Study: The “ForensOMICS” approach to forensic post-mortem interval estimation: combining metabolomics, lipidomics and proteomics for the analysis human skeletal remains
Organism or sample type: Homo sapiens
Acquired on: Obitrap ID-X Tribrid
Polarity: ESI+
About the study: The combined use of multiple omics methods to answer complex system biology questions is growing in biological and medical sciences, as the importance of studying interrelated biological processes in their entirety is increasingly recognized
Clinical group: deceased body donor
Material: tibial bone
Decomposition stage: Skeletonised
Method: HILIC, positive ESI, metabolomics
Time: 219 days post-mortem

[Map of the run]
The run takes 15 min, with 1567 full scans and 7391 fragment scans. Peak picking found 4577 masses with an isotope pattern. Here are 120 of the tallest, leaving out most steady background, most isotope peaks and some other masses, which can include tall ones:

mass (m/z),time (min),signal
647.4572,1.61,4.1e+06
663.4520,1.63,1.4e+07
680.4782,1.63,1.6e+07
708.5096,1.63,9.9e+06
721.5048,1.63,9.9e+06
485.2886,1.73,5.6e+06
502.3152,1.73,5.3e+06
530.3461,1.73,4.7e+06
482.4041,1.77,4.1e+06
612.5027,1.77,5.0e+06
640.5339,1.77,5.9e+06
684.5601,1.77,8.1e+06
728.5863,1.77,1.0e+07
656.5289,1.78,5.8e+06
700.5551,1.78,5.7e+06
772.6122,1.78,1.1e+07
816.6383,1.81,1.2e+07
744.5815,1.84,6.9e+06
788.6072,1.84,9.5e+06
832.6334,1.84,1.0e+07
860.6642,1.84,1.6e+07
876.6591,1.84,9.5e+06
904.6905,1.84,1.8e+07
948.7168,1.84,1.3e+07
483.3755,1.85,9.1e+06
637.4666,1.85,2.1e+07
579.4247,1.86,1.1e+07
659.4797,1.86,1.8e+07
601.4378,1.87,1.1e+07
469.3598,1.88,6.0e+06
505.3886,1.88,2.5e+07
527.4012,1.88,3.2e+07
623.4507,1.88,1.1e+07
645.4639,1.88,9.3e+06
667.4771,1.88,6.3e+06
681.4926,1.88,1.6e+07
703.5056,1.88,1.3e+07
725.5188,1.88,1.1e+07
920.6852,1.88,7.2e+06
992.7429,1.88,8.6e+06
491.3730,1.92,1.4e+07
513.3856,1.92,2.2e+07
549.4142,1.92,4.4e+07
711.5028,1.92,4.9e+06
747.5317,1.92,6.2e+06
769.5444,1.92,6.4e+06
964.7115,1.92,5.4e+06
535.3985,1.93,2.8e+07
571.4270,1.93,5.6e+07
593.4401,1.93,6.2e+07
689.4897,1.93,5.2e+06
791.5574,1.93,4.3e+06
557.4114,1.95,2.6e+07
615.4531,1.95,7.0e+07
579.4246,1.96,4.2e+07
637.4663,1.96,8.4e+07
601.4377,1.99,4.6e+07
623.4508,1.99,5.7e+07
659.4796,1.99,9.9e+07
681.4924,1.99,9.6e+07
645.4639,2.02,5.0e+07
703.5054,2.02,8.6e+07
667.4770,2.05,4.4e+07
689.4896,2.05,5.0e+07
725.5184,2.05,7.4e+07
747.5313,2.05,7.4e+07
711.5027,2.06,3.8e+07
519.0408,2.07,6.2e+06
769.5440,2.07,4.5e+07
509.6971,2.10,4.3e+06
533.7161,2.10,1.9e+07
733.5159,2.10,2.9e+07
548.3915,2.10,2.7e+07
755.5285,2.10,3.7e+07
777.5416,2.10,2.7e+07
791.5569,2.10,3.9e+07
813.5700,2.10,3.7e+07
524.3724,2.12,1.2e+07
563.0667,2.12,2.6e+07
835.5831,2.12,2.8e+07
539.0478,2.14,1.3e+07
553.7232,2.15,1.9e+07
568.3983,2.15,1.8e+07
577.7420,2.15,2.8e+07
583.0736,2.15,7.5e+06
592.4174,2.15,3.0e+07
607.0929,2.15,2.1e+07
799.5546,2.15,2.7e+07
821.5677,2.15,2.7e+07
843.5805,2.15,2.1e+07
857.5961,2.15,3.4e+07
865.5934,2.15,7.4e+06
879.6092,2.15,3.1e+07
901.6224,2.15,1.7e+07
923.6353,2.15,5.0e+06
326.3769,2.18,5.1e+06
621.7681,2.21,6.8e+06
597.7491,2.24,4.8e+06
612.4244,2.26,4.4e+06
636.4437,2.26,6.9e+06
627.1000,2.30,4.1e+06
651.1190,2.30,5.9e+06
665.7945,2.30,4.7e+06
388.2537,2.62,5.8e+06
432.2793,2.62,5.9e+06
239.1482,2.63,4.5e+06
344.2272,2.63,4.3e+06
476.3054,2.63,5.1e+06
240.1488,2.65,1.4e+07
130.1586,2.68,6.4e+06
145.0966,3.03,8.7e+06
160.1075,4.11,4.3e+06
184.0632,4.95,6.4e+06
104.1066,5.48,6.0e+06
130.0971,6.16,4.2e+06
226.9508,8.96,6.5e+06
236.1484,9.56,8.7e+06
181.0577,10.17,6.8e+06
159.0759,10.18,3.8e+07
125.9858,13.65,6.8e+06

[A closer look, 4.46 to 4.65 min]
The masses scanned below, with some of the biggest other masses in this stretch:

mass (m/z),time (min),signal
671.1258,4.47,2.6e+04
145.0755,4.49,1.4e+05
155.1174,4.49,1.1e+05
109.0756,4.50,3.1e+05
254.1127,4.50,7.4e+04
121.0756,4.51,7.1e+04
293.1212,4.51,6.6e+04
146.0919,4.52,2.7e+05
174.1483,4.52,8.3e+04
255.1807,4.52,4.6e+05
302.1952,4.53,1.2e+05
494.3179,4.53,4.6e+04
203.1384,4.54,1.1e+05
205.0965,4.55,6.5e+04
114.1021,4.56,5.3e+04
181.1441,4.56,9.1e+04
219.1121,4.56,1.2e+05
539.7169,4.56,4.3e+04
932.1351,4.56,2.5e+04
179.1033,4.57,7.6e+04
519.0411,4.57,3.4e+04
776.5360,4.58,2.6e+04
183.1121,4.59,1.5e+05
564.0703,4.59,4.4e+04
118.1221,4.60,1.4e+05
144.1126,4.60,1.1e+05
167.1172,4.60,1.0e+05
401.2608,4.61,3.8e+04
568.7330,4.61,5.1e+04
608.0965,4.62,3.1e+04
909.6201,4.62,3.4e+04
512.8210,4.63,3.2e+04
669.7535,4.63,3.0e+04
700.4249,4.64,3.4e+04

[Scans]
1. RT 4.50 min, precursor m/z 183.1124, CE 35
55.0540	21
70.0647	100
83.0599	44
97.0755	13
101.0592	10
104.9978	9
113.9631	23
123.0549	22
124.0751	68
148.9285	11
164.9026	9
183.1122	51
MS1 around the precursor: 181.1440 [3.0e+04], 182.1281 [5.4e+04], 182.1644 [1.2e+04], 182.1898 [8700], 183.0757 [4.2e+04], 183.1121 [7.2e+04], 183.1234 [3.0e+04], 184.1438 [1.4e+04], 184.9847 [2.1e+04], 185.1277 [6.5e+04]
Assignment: Ion C9H15N2O2+, likely [M+H]+ of C9H14N2O2; structure open. Estimated probability 0.70. The spectrum may be mixed.
Fragment ions: m/z 55.0540 C4H7+ (loss of C5H8N2O2); m/z 70.0647 C4H8N+ (loss of C5H7NO2); m/z 83.0599 C4H7N2+ (loss of C5H8O2); m/z 97.0755 C5H9N2+ (loss of C4H6O2); m/z 101.0592 C5H9O2+ (loss of C4H6N2); m/z 123.0549 C6H7N2O+ (loss of C3H8O); m/z 124.0751 C7H10NO+ (loss of C2H5NO); m/z 183.1122 precursor

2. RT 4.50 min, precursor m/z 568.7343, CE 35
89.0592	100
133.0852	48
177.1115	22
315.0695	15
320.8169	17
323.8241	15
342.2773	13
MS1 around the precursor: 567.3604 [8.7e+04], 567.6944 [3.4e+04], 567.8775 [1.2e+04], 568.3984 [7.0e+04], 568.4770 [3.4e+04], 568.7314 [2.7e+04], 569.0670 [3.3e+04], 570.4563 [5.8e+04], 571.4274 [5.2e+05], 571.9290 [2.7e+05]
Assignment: Unassigned. The spectrum may be mixed.

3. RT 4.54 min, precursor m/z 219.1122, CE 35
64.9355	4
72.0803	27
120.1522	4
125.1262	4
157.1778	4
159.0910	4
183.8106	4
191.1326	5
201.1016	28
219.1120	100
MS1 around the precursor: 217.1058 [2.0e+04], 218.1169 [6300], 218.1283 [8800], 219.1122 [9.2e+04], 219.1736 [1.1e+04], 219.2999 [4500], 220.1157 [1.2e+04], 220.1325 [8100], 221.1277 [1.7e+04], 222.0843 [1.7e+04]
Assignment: The ion is C12H15N2O2+. Estimated probability 0.95.
Possible structures for C12H14N2O2 [M+H]+ (probability): 3-(5,6-dimethyl-1H-benzimidazol-2-yl)propanoic acid, Cc1cc2nc(CCC(=O)O)[nH]c2cc1C 0.42; 2-amino-1-(1,3-benzoxazol-2-yl)-2-methylbutan-1-one, CCC(C)(N)C(=O)c1nc2ccccc2o1 0.10; Cc1nc(C(O)c2ccccc2)n(O)c1C 0.04; other 0.44
Fragment ions: m/z 72.0803 C4H10N+ (loss of C8H5NO2); m/z 159.0910 C10H11N2+ (loss of C2H4O2); m/z 201.1016 C12H13N2O+ (loss of H2O); m/z 219.1120 precursor

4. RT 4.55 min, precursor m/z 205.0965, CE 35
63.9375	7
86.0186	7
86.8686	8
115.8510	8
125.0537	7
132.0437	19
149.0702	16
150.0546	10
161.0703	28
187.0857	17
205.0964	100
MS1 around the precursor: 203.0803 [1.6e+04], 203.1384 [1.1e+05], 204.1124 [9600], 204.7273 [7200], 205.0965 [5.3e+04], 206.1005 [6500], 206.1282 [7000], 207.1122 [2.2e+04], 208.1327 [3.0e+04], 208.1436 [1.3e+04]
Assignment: The ion is C11H13N2O2+. Estimated probability 1.00.
Fragment ions: m/z 132.0437 C8H6NO+ (loss of C3H7NO); m/z 149.0702 C8H9N2O+ (loss of C3H4O); m/z 150.0546 C8H8NO2+ (loss of C3H5N); m/z 161.0703 C9H9N2O+ (loss of C2H4O); m/z 187.0857 C11H11N2O+ (loss of H2O); m/z 205.0964 precursor

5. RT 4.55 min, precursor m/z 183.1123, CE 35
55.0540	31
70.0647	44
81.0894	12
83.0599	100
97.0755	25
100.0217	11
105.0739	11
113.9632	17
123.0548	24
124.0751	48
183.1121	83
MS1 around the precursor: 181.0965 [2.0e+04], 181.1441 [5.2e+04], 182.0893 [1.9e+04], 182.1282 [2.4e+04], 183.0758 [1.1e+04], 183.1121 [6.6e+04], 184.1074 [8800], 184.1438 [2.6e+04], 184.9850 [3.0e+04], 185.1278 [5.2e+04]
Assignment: Ion C9H15N2O2+, likely [M+H]+ of C9H14N2O2; structure open. Estimated probability 0.72.
Fragment ions: m/z 55.0540 C4H7+ (loss of C5H8N2O2); m/z 70.0647 C4H8N+ (loss of C5H7NO2); m/z 83.0599 C4H7N2+ (loss of C5H8O2); m/z 97.0755 C5H9N2+ (loss of C4H6O2); m/z 123.0548 C6H7N2O+ (loss of C3H8O); m/z 124.0751 C7H10NO+ (loss of C2H5NO); m/z 183.1121 precursor

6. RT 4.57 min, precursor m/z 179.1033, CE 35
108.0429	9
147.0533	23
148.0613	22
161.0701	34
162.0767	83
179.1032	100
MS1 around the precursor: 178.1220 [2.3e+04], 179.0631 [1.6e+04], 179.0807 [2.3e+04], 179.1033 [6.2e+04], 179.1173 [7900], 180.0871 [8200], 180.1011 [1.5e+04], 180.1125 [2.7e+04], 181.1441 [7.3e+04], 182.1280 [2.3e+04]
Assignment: Ion formula probably C9H16NaO2+. This ion alone may not settle the call.

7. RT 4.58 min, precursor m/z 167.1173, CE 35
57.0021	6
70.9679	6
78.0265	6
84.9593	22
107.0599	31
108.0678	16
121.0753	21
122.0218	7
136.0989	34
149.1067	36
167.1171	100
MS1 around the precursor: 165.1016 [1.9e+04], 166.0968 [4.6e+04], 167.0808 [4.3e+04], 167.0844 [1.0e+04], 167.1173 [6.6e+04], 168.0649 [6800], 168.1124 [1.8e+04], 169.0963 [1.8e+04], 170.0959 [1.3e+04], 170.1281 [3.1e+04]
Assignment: Ion C9H15N2O+, likely [M+H]+ of C9H14N2O; structure open. Estimated probability 0.86.
Possible structures for C9H14N2O [M+H]+ (probability): 2-(5,6,7,8-tetrahydroimidazo[1,2-a]pyridin-2-yl)ethanol, OCCc1cn2c(n1)CCCC2 0.14; other 0.86
Fragment ions: m/z 107.0599 C6H7N2+ (loss of C3H8O); m/z 108.0678 C6H8N2+•; m/z 121.0753 C7H9N2+ (loss of C2H6O); m/z 136.0989 C8H12N2+•; m/z 149.1067 C9H13N2+ (loss of H2O); m/z 167.1171 precursor

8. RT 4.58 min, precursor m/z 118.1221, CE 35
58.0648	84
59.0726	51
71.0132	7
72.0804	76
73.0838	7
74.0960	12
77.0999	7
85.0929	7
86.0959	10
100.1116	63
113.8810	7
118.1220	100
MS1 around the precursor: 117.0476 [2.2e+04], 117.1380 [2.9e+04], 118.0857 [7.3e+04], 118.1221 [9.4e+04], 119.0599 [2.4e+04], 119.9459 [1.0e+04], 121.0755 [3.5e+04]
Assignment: [M+H]+ of C6H15NO; best candidate, uncertain: N,N-Diethylethanolamine, CCN(CC)CCO. Estimated probability 0.59. Class: Organonitrogen compounds.
Possible structures for C6H15NO [M+H]+ (probability): N,N-Diethylethanolamine, CCN(CC)CCO 0.59; other 0.41
Fragment ions: m/z 58.0648 C3H8N+ (loss of C3H8O); m/z 72.0804 C4H10N+ (loss of C2H6O); m/z 74.0960 C4H12N+ (loss of C2H4O); m/z 86.0959 C5H12N+ (loss of CH4O); m/z 100.1116 C6H14N+ (loss of H2O); m/z 118.1220 precursor

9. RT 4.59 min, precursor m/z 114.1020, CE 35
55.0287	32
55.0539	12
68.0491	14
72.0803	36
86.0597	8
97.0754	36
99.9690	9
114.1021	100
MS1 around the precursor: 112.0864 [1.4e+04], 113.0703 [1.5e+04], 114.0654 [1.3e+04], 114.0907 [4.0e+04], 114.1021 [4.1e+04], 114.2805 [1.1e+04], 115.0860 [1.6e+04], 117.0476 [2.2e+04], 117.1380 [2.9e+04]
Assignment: Ion C5H12N3+, likely [M+H]+ of C5H11N3; structure open. Estimated probability 0.94.
Possible structures for C5H11N3 [M+H]+ (probability): 2-but-3-enylguanidine, C=CCCN=C(N)N 0.05; pyrrolidine-1-carboximidamide, N=C(N)N1CCCC1 0.05; 4,5,6,7-tetrahydro-1H-1,3-diazepin-2-amine, NC1=NCCCCN1 0.03; other 0.87
Fragment ions: m/z 55.0287 C2H3N2+ (loss of C3H9N); m/z 55.0539 C4H7+ (loss of CH5N3); m/z 68.0491 C4H6N+ (loss of CH6N2); m/z 72.0803 C4H10N+ (loss of CH2N2); m/z 97.0754 C5H9N2+ (loss of NH3); m/z 114.1021 precursor

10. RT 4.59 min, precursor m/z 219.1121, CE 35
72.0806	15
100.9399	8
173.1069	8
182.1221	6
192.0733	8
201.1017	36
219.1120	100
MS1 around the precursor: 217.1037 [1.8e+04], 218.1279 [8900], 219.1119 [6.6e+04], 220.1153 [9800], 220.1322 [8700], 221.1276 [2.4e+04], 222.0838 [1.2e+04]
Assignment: The ion is C12H15N2O2+. Estimated probability 0.94.
Possible structures for C12H14N2O2 [M+H]+ (probability): 4-(hydroxymethyl)-1,5-dimethyl-2-phenylpyrazol-3-one, Cc1c(CO)c(=O)n(-c2ccccc2)n1C 0.08; Cc1cc(=O)n(-c2ccc(C)c(CO)c2)[nH]1 (in silico) 0.05; Cc1cc(=O)n(-c2ccc(CO)c(C)c2)[nH]1 (in silico) 0.04; other 0.83
Fragment ions: m/z 72.0806 C4H10N+ (loss of C8H5NO2); m/z 173.1069 C11H13N2+ (loss of CH2O2); m/z 201.1017 C12H13N2O+ (loss of H2O); m/z 219.1120 precursor

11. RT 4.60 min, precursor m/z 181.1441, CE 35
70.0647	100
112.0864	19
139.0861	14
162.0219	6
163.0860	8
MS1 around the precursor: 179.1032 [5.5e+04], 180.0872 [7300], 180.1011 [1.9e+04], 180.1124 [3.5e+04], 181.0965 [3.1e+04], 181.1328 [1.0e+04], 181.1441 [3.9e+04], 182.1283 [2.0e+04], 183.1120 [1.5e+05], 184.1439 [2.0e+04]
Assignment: Ion C9H17N4+, likely [M+H]+ of C9H16N4; structure open. Estimated probability 0.92.
Fragment ions: m/z 70.0647 C4H8N+ (loss of C5H9N3); m/z 112.0864 C5H10N3+ (loss of C4H7N)

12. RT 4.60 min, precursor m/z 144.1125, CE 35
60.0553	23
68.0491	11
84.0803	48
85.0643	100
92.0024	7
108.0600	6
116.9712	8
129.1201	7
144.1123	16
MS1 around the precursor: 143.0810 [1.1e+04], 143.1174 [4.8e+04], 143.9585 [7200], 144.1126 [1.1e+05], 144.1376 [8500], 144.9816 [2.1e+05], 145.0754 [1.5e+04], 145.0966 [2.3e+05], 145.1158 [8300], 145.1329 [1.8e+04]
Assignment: Ion C6H14N3O+, likely [M+H]+ of C6H13N3O; structure open. Estimated probability 0.97.
Possible structures for C6H13N3O [M+H]+ (probability): 2-(4-oxopentyl)guanidine, CC(=O)CCCN=C(N)N 0.28; other 0.72
Fragment ions: m/z 68.0491 C4H6N+ (loss of C2H8N2O); m/z 84.0803 C5H10N+ (loss of CH4N2O); m/z 85.0643 C5H9O+ (loss of CH5N3); m/z 144.1123 precursor

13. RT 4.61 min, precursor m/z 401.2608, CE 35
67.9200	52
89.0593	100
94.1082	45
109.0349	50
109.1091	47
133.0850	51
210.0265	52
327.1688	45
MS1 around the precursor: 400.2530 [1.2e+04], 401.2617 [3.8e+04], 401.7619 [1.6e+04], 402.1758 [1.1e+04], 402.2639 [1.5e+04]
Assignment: Ion formula probably C16H33N8O4+. This ion alone may not settle the call.

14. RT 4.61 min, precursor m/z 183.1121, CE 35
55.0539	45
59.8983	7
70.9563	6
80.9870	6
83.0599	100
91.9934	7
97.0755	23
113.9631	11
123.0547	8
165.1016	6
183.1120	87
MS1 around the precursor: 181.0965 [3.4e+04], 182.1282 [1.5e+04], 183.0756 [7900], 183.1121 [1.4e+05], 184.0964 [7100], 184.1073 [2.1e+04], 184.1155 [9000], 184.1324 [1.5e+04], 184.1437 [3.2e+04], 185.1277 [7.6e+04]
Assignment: Ion C9H15N2O2+, likely [M+H]+ of C9H14N2O2; structure open. Estimated probability 0.70.
Fragment ions: m/z 55.0539 C4H7+ (loss of C5H8N2O2); m/z 83.0599 C4H7N2+ (loss of C5H8O2); m/z 97.0755 C5H9N2+ (loss of C4H6O2); m/z 123.0547 C6H7N2O+ (loss of C3H8O); m/z 165.1016 C9H13N2O+ (loss of H2O); m/z 183.1120 precursor

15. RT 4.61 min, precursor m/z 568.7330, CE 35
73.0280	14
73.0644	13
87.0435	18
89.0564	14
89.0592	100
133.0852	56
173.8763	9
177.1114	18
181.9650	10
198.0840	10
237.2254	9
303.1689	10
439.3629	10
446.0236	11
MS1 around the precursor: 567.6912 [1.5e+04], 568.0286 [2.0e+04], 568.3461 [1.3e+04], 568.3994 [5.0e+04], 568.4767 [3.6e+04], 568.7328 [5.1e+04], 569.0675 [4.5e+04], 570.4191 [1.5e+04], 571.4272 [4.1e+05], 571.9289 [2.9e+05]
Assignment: Not annotated. The spectrum may be mixed.

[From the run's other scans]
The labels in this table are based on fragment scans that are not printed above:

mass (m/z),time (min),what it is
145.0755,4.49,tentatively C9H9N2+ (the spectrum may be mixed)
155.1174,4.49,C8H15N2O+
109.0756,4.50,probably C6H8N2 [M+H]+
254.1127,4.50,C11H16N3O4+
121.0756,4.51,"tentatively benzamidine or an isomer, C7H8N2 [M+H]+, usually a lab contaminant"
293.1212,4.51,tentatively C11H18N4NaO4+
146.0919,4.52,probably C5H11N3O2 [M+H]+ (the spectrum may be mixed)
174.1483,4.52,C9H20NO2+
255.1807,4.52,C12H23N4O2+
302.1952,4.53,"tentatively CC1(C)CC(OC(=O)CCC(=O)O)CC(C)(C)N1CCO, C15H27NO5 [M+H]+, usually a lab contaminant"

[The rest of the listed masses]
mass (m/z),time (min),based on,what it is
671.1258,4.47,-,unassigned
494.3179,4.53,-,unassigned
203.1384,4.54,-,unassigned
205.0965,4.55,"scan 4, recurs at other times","C11H13N2O2+ (perhaps background, or a peak's tail)"
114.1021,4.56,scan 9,probably C5H11N3 [M+H]+
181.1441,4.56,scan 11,probably C9H16N4 [M+H]+
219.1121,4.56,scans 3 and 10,C12H15N2O2+
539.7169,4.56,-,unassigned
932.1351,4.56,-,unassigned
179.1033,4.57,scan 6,tentatively C9H16NaO2+
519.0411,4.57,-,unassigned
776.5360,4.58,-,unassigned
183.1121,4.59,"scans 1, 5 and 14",probably C9H14N2O2 [M+H]+ (the spectrum may be mixed)
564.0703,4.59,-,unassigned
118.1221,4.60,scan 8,"tentatively N,N-Diethylethanolamine, C6H15NO [M+H]+, usually a lab contaminant"
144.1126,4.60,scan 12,probably C6H13N3O [M+H]+
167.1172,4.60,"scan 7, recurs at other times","probably C9H14N2O [M+H]+ (perhaps background, or a peak's tail)"
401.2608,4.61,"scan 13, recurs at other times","tentatively C16H33N8O4+ (perhaps background, or a peak's tail)"
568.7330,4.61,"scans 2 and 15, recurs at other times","unassigned (perhaps background, or a peak's tail)"
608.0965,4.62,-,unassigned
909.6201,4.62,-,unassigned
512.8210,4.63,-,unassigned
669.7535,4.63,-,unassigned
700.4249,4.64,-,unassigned